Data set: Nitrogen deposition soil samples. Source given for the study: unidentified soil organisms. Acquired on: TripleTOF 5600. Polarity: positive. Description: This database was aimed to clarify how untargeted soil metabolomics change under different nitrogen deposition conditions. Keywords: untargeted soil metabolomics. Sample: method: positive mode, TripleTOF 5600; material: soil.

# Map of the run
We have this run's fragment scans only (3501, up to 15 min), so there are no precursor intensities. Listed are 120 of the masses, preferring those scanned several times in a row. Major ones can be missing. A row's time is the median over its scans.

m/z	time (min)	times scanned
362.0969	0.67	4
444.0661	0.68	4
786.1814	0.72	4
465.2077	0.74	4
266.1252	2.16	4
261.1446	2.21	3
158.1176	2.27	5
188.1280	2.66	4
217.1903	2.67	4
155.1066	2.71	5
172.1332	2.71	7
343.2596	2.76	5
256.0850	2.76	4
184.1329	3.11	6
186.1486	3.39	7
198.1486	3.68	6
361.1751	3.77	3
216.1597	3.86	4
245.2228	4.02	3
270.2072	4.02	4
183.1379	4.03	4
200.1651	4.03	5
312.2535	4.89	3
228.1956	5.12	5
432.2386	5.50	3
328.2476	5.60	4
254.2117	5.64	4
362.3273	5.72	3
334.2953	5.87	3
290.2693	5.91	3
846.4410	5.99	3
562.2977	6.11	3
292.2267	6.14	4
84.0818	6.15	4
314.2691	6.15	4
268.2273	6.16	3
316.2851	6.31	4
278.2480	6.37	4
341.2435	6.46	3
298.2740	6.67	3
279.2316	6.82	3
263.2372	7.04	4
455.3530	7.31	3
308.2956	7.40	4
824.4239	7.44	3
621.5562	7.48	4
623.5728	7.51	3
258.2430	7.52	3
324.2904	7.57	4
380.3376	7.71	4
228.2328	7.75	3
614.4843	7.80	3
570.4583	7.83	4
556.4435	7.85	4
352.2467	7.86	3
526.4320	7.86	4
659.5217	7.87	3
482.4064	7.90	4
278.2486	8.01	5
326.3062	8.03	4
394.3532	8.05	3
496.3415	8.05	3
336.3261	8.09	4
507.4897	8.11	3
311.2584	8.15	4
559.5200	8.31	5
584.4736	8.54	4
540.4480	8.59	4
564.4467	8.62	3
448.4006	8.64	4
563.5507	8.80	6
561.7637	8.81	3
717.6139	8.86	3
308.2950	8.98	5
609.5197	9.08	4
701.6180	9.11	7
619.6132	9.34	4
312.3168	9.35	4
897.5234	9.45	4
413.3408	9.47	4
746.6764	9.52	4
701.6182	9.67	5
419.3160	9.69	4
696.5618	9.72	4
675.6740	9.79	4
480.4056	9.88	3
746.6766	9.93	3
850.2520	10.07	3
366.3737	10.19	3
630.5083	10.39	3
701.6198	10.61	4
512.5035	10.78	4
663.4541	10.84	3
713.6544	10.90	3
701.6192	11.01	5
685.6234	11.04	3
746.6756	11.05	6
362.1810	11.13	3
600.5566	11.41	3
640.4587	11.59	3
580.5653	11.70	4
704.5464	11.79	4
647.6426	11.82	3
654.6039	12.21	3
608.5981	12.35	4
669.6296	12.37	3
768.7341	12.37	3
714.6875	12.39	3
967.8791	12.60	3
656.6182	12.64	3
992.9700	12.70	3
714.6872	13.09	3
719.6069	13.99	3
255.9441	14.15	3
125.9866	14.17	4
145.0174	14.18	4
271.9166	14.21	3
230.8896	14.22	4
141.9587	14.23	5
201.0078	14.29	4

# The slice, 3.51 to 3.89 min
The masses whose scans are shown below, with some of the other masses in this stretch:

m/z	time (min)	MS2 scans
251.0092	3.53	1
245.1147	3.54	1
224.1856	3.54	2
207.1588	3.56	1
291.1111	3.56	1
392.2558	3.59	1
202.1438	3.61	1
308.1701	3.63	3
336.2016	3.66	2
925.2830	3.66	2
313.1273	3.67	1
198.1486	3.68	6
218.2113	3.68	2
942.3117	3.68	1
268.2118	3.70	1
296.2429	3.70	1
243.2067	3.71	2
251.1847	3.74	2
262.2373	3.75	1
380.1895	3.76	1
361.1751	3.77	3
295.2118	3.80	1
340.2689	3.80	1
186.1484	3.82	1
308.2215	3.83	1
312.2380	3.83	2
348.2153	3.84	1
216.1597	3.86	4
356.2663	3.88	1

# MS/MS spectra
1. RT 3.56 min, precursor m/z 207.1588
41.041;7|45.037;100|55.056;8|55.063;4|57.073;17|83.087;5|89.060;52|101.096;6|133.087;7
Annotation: [M+H]+ of Triethylene glycol monobutyl ether (C10H22O4); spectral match. CCCCOCCOCCOCCO.
Assigned peaks:
133.087 = C6H13O3+ from *CCOCCOCCO
101.096 = C6H13O+ from *CCOCCCC
89.060 = C4H9O2+ from *CCOCCO

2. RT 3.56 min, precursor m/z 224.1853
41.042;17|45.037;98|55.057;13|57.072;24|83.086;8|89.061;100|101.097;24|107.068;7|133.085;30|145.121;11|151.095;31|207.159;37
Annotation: Elutes with scan 1, and the two masses fit one molecule, C10H22O4, as [M+H]+ there and [M+NH4]+ here. [M+NH4]+ of C10H22O4, probably Triethylene glycol monobutyl ether, CCCCOCCOCCOCCO.

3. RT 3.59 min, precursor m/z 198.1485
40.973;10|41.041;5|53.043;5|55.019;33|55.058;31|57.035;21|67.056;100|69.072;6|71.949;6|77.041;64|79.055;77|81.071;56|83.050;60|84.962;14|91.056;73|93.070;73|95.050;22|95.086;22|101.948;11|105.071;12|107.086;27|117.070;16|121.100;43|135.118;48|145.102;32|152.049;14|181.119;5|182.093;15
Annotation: Ion formula C11H20NO2+; adduct and structure open. (p = 1.00).
Assigned peaks:
145.102 = C11H13+ (2 H2O + NH3 lost)
135.118 = C10H15+ (CH5NO2 lost)
117.070 = C9H9+
107.086 = C8H11+ (C3H9NO2 lost)
95.086 = C7H11+ (C4H9NO2 lost)
95.050 = C6H7O+ (C5H13NO lost)
93.070 = C7H9+ (C4H11NO2 lost)
83.050 = C5H7O+ (C6H13NO lost)
81.071 = C6H9+ (C5H11NO2 lost)
79.055 = C6H7+ (C5H13NO2 lost)
57.035 = C3H5O+ (C8H15NO lost)

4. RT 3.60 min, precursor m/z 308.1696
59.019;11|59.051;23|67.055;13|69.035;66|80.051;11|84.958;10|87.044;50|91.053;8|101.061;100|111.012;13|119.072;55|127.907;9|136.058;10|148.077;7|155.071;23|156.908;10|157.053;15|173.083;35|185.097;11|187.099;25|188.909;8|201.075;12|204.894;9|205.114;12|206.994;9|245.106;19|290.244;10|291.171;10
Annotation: Ion formula C13H26NO7+; adduct and structure open. A better scan would help confirm this.

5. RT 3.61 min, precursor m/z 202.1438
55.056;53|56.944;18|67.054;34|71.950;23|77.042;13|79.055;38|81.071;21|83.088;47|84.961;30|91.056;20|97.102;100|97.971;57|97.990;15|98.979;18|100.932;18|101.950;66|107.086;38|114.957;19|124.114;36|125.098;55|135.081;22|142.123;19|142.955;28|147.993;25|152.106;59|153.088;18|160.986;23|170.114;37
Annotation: Likely formula C10H19NO3 ([M+H]+, ion C10H20NO3+). Much of the strong signal is not assigned to this ion.

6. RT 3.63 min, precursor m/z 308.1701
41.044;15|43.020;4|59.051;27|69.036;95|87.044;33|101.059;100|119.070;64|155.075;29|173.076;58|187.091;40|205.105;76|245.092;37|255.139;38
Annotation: Best ion formula, uncertain: C13H26NO7+. This ion alone may not settle the call.

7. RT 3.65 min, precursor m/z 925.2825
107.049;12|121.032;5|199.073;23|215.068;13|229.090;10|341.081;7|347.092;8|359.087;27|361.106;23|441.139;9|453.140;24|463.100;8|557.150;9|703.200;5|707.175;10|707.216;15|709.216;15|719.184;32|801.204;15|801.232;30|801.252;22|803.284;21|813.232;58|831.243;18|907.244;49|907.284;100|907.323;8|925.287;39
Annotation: Ion formula C56H45O13+; adduct and structure open.

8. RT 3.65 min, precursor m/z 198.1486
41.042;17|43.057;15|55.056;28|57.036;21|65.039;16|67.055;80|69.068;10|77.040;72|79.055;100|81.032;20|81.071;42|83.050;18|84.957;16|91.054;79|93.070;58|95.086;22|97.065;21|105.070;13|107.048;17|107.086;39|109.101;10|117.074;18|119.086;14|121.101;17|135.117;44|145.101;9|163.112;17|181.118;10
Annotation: Ion formula C11H20NO2+; adduct and structure open. (p = 1.00).
Assigned peaks:
163.112 = C11H15O+ (H2O + NH3 lost)
145.101 = C11H13+ (2 H2O + NH3 lost)
135.117 = C10H15+ (CH5NO2 lost)
121.101 = C9H13+ (C2H7NO2 lost)
119.086 = C9H11+
109.101 = C8H13+ (C3H7NO2 lost)
107.086 = C8H11+ (C3H9NO2 lost)
105.070 = C8H9+
97.065 = C6H9O+ (C5H11NO lost)
95.086 = C7H11+ (C4H9NO2 lost)
93.070 = C7H9+ (C4H11NO2 lost)
91.054 = C7H7+
83.050 = C5H7O+ (C6H13NO lost)
81.071 = C6H9+ (C5H11NO2 lost)
79.055 = C6H7+ (C5H13NO2 lost)
67.055 = C5H7+ (C6H13NO2 lost)
65.039 = C5H5+ (C6H15NO2 lost)

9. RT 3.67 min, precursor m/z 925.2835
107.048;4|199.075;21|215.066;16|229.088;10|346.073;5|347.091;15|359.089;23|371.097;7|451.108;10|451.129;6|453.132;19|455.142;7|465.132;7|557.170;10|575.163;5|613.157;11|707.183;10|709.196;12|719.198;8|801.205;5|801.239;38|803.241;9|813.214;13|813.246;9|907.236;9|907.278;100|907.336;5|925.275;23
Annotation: Likely formula C56H44O13 ([M+H]+, ion C56H45O13+). (p = 0.90). Likely class: 2-arylbenzofuran flavonoids.
Ranked candidates for C56H44O13 [M+H]+:
Kobophenol A, Oc1ccc(C2Oc3cc(O)cc(C4c5c(cc(O)cc5C5C(c6ccc(O)cc6)OC(c6ccc(O)cc6)C5c5cc(O)cc(O)c5)OC4c4ccc(O)cc4)c3C2c2cc(O)cc(O)c2)cc1 (0.15)
Oc1ccc(C(O)C2c3c(C4c5cc(O)cc6c5C(c5cc(O)cc(O)c5C4c4ccc(O)cc4)C(c4ccc(O)cc4)O6)c(O)cc(O)c3C(c3ccc(O)cc3)C2c2cc(O)cc(O)c2)cc1 (0.06)
Oc1ccc(C(O)C2c3c4c(cc(O)c3C(c3ccc(O)cc3)C2c2cc(O)cc(O)c2)OC(c2ccc(O)cc2)C4c2cc(O)cc3c2C(c2cc(O)cc(O)c2)C(c2ccc(O)cc2)O3)cc1 (in silico) (0.05)
none of these (0.74)
Assigned peaks:
907.278 = C56H43O12+ (H2O lost)
813.246 = C54H37O8+
813.214 = C53H33O9+
801.239 = C49H37O11+ (C7H8O2 lost)
709.196 = C39H33O13+
575.163 = C42H23O3+
465.132 = C29H21O6+
455.142 = C35H19O+
453.132 = C28H21O6+
371.097 = C16H19O10+
347.091 = C21H15O5+
199.075 = C13H11O2+

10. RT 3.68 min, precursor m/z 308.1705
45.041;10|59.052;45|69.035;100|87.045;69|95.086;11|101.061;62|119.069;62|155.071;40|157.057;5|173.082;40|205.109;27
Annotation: Ion formula C13H26NO7+; adduct and structure open. (p = 1.00). Likely class: Carboxylic acids and derivatives.
Assigned peaks:
205.109 = C12H15NO2+•
173.082 = C8H13O4+ (C5H13NO3 lost)
155.071 = C8H11O3+
101.061 = C5H9O2+
95.086 = C7H11+
87.045 = C4H7O2+

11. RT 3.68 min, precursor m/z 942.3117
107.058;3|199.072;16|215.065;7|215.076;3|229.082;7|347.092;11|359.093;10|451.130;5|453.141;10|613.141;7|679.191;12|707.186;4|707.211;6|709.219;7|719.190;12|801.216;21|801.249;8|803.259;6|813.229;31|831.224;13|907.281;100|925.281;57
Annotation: Appears at about the same time as scan 9, and together they fit one molecule, C56H44O13, as [M+H]+ there and [M+NH4]+ here. That would make the ion C56H48NO13+.
Assigned peaks:
925.281 = C56H45O13+ (NH3 lost)
907.281 = C56H43O12+ (H2O + NH3 lost)
831.224 = C53H35O10+
813.229 = C50H37O11+ (C6H11NO2 lost)
801.249 = C53H37O8+
801.216 = C48H35NO11+•
719.190 = C44H31O10+
709.219 = C47H33O7+
453.141 = C21H25O11+
451.130 = C32H19O3+
359.093 = C22H15O5+
347.092 = C21H15O5+

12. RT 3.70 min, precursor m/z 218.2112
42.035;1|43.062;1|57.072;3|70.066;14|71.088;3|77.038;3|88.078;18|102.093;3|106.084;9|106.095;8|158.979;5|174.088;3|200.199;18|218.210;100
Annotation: Ion formula C12H28NO2+; adduct and structure open. A better scan would help confirm this.

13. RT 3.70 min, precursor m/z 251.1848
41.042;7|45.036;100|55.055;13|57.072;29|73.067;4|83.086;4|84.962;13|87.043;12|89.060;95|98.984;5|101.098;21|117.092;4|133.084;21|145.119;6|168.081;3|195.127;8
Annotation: Ion formula C12H27O5+; adduct and structure open. Much of the strong signal is not assigned to this ion.

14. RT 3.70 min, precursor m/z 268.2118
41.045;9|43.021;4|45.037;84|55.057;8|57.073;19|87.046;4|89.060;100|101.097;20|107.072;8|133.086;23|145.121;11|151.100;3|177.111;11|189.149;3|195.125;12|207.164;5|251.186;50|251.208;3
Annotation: [M+NH4]+ of C12H26O5, probably Tetraethyleneglycol monobutyl ether, CCCCOCCOCCOCCOCCO. A better scan would help confirm this. (p = 0.85).
Ranked candidates for C12H26O5 [M+NH4]+:
Tetraethyleneglycol monobutyl ether, CCCCOCCOCCOCCOCCO (0.85)
none of these (0.15)
Assigned peaks:
251.186 = C12H27O5+ (NH3 lost)
133.086 = C6H13O3+ from *CCOCCOCCO
107.072 = C4H11O3+ from *OCCOCCO
101.097 = C6H13O+ from *CCOCCCC
89.060 = C4H9O2+ from *CCOCCO

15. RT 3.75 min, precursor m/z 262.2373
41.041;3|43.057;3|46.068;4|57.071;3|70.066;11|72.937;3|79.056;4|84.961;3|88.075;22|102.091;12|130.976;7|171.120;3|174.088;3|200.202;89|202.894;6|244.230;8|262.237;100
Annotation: Best ion formula, uncertain: C14H32NO3+. The call may need more than this one scan. (p = 0.78).
Ranked candidates for C14H31NO3 [M+H]+:
N,N-bis(2-hydroxyethyl)decan-1-amine oxide, CCCCCCCCCC[N+]([O-])(CCO)CCO (0.35)
none of these (0.65)
Assigned peaks:
262.237 = C14H32NO3+ precursor
200.202 = C12H26NO+ (C2H6O2 lost)
102.091 = C5H12NO+ (C9H20O2 lost)
88.075 = C4H10NO+ (C10H22O2 lost)
70.066 = C4H8N+

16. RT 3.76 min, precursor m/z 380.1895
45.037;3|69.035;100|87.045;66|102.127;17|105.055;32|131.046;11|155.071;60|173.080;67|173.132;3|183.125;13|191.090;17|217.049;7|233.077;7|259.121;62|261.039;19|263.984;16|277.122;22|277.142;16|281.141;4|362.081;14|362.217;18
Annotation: Small ions: 155.071 C8H11O3+, 105.055 C4H9O3+, 102.127 C6H16N+, 87.045 C4H7O2+. Formula: undetermined. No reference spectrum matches.

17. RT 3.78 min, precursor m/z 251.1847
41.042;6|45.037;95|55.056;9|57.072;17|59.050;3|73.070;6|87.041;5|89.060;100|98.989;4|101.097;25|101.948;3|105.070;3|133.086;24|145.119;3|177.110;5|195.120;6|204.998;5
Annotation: Appears at about the same time as scan 14, and the two masses fit one molecule, C12H26O5, as [M+NH4]+ there and [M+H]+ here. [M+H]+ of C12H26O5; a weak lead is Tetraethyleneglycol monobutyl ether, CCCCOCCOCCOCCOCCO or something close to it.

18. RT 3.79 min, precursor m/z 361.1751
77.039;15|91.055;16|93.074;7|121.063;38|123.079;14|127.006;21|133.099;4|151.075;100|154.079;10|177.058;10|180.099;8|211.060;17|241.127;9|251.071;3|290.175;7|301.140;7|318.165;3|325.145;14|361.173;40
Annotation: Best ion formula, uncertain: C19H25N2O5+. A better scan would help confirm this. (p = 0.71).
Assigned peaks:
361.173 = C19H25N2O5+ precursor
290.175 = C17H24NO3+ (C2HNO2 lost)
211.060 = C10H11O5+ (C9H14N2 lost)
177.058 = C13H7N+•
151.075 = C9H11O2+
91.055 = C7H7+
77.039 = C6H5+

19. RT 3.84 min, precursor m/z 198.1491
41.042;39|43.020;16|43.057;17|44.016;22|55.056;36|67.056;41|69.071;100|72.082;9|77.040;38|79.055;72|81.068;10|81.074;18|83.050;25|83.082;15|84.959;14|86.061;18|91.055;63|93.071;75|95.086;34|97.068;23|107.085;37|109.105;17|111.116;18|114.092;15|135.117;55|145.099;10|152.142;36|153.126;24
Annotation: Ion formula C11H20NO2+; adduct and structure open. (p = 0.99).
Ranked candidates for C11H19NO2 [M+H]+:
azacyclododecane-2,12-dione, O=C1CCCCCCCCCC(=O)N1 (0.10)
none of these (0.90)
Assigned peaks:
135.117 = C10H15+ (CH5NO2 lost)
114.092 = C6H12NO+ (C5H8O lost)
111.116 = C8H15+ (C3H5NO2 lost)
107.085 = C8H11+ (C3H9NO2 lost)
95.086 = C7H11+ (C4H9NO2 lost)
93.071 = C7H9+ (C4H11NO2 lost)
91.055 = C7H7+
86.061 = C4H8NO+ (C7H12O lost)
83.050 = C5H7O+ (C6H13NO lost)
79.055 = C6H7+ (C5H13NO2 lost)
77.040 = C6H5+
72.082 = C4H10N+ (C7H10O2 lost)

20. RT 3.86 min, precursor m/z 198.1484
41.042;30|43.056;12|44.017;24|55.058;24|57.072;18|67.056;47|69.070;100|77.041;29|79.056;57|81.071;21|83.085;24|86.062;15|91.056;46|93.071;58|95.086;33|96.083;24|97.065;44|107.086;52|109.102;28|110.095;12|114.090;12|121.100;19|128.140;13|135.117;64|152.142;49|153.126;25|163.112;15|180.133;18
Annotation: Ion formula C11H20NO2+; adduct and structure open. A better scan would help confirm this.

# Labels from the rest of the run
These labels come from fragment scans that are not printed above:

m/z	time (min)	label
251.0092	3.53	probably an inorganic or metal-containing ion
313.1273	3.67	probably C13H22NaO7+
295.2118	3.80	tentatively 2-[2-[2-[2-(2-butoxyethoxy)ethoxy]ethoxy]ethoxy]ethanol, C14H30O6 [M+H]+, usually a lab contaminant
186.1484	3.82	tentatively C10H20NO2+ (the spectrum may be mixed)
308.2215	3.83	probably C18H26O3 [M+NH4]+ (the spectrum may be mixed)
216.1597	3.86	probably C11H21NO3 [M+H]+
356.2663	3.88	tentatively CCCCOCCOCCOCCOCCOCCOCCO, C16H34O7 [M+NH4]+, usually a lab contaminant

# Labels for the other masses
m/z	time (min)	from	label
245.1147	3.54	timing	probably [M+K]+ of the molecule that gives 207.1588 (putatively Triethylene glycol monobutyl ether), usually a lab contaminant
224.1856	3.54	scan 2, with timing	probably [M+NH4]+ of the molecule that gives 207.1588 (putatively Triethylene glycol monobutyl ether), usually a lab contaminant
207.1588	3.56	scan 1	putatively Triethylene glycol monobutyl ether, C10H22O4 [M+H]+, usually a lab contaminant
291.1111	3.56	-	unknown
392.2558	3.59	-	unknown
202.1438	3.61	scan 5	probably C10H19NO3 [M+H]+ (the spectrum may be mixed)
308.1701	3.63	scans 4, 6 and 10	probably C13H26NO7+
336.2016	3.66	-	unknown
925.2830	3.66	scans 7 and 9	probably C56H44O13 [M+H]+
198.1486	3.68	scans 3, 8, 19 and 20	C11H20NO2+
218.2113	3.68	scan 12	probably C12H28NO2+
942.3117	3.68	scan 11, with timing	probably [M+NH4]+ of the molecule that gives 925.2830 (C56H44O13)
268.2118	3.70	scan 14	likely Tetraethyleneglycol monobutyl ether, C12H26O5 [M+NH4]+, usually a lab contaminant
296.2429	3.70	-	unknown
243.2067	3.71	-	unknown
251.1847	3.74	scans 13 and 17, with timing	probably [M+H]+ of the molecule that gives 268.2118 (likely Tetraethyleneglycol monobutyl ether), usually a lab contaminant
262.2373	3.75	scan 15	tentatively C14H32NO3+
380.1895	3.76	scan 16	unknown
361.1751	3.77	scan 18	tentatively C19H25N2O5+
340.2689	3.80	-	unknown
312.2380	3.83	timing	probably [M+NH4]+ of the molecule that gives 295.2118 (C14H30O6), usually a lab contaminant
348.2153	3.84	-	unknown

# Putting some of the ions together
- At 3.56 min, 3 masses probably come from one molecule, putatively Triethylene glycol monobutyl ether (C10H22O4), usually a lab contaminant: 207.1588 [M+H]+, 224.1856 [M+NH4]+ and 245.1147 [M+K]+.
- At 3.66 min, 2 masses probably come from one molecule, C56H44O13: 925.2830 [M+H]+ and 942.3117 [M+NH4]+.
- At 3.70 min, 2 masses probably come from one molecule, likely Tetraethyleneglycol monobutyl ether (C12H26O5), usually a lab contaminant: 268.2118 [M+NH4]+ and 251.1847 [M+H]+.
- At 3.80 min, 2 masses probably come from one molecule, tentatively 2-[2-[2-[2-(2-butoxyethoxy)ethoxy]ethoxy]ethoxy]ethanol (C14H30O6), usually a lab contaminant: 295.2118 [M+H]+ and 312.2380 [M+NH4]+.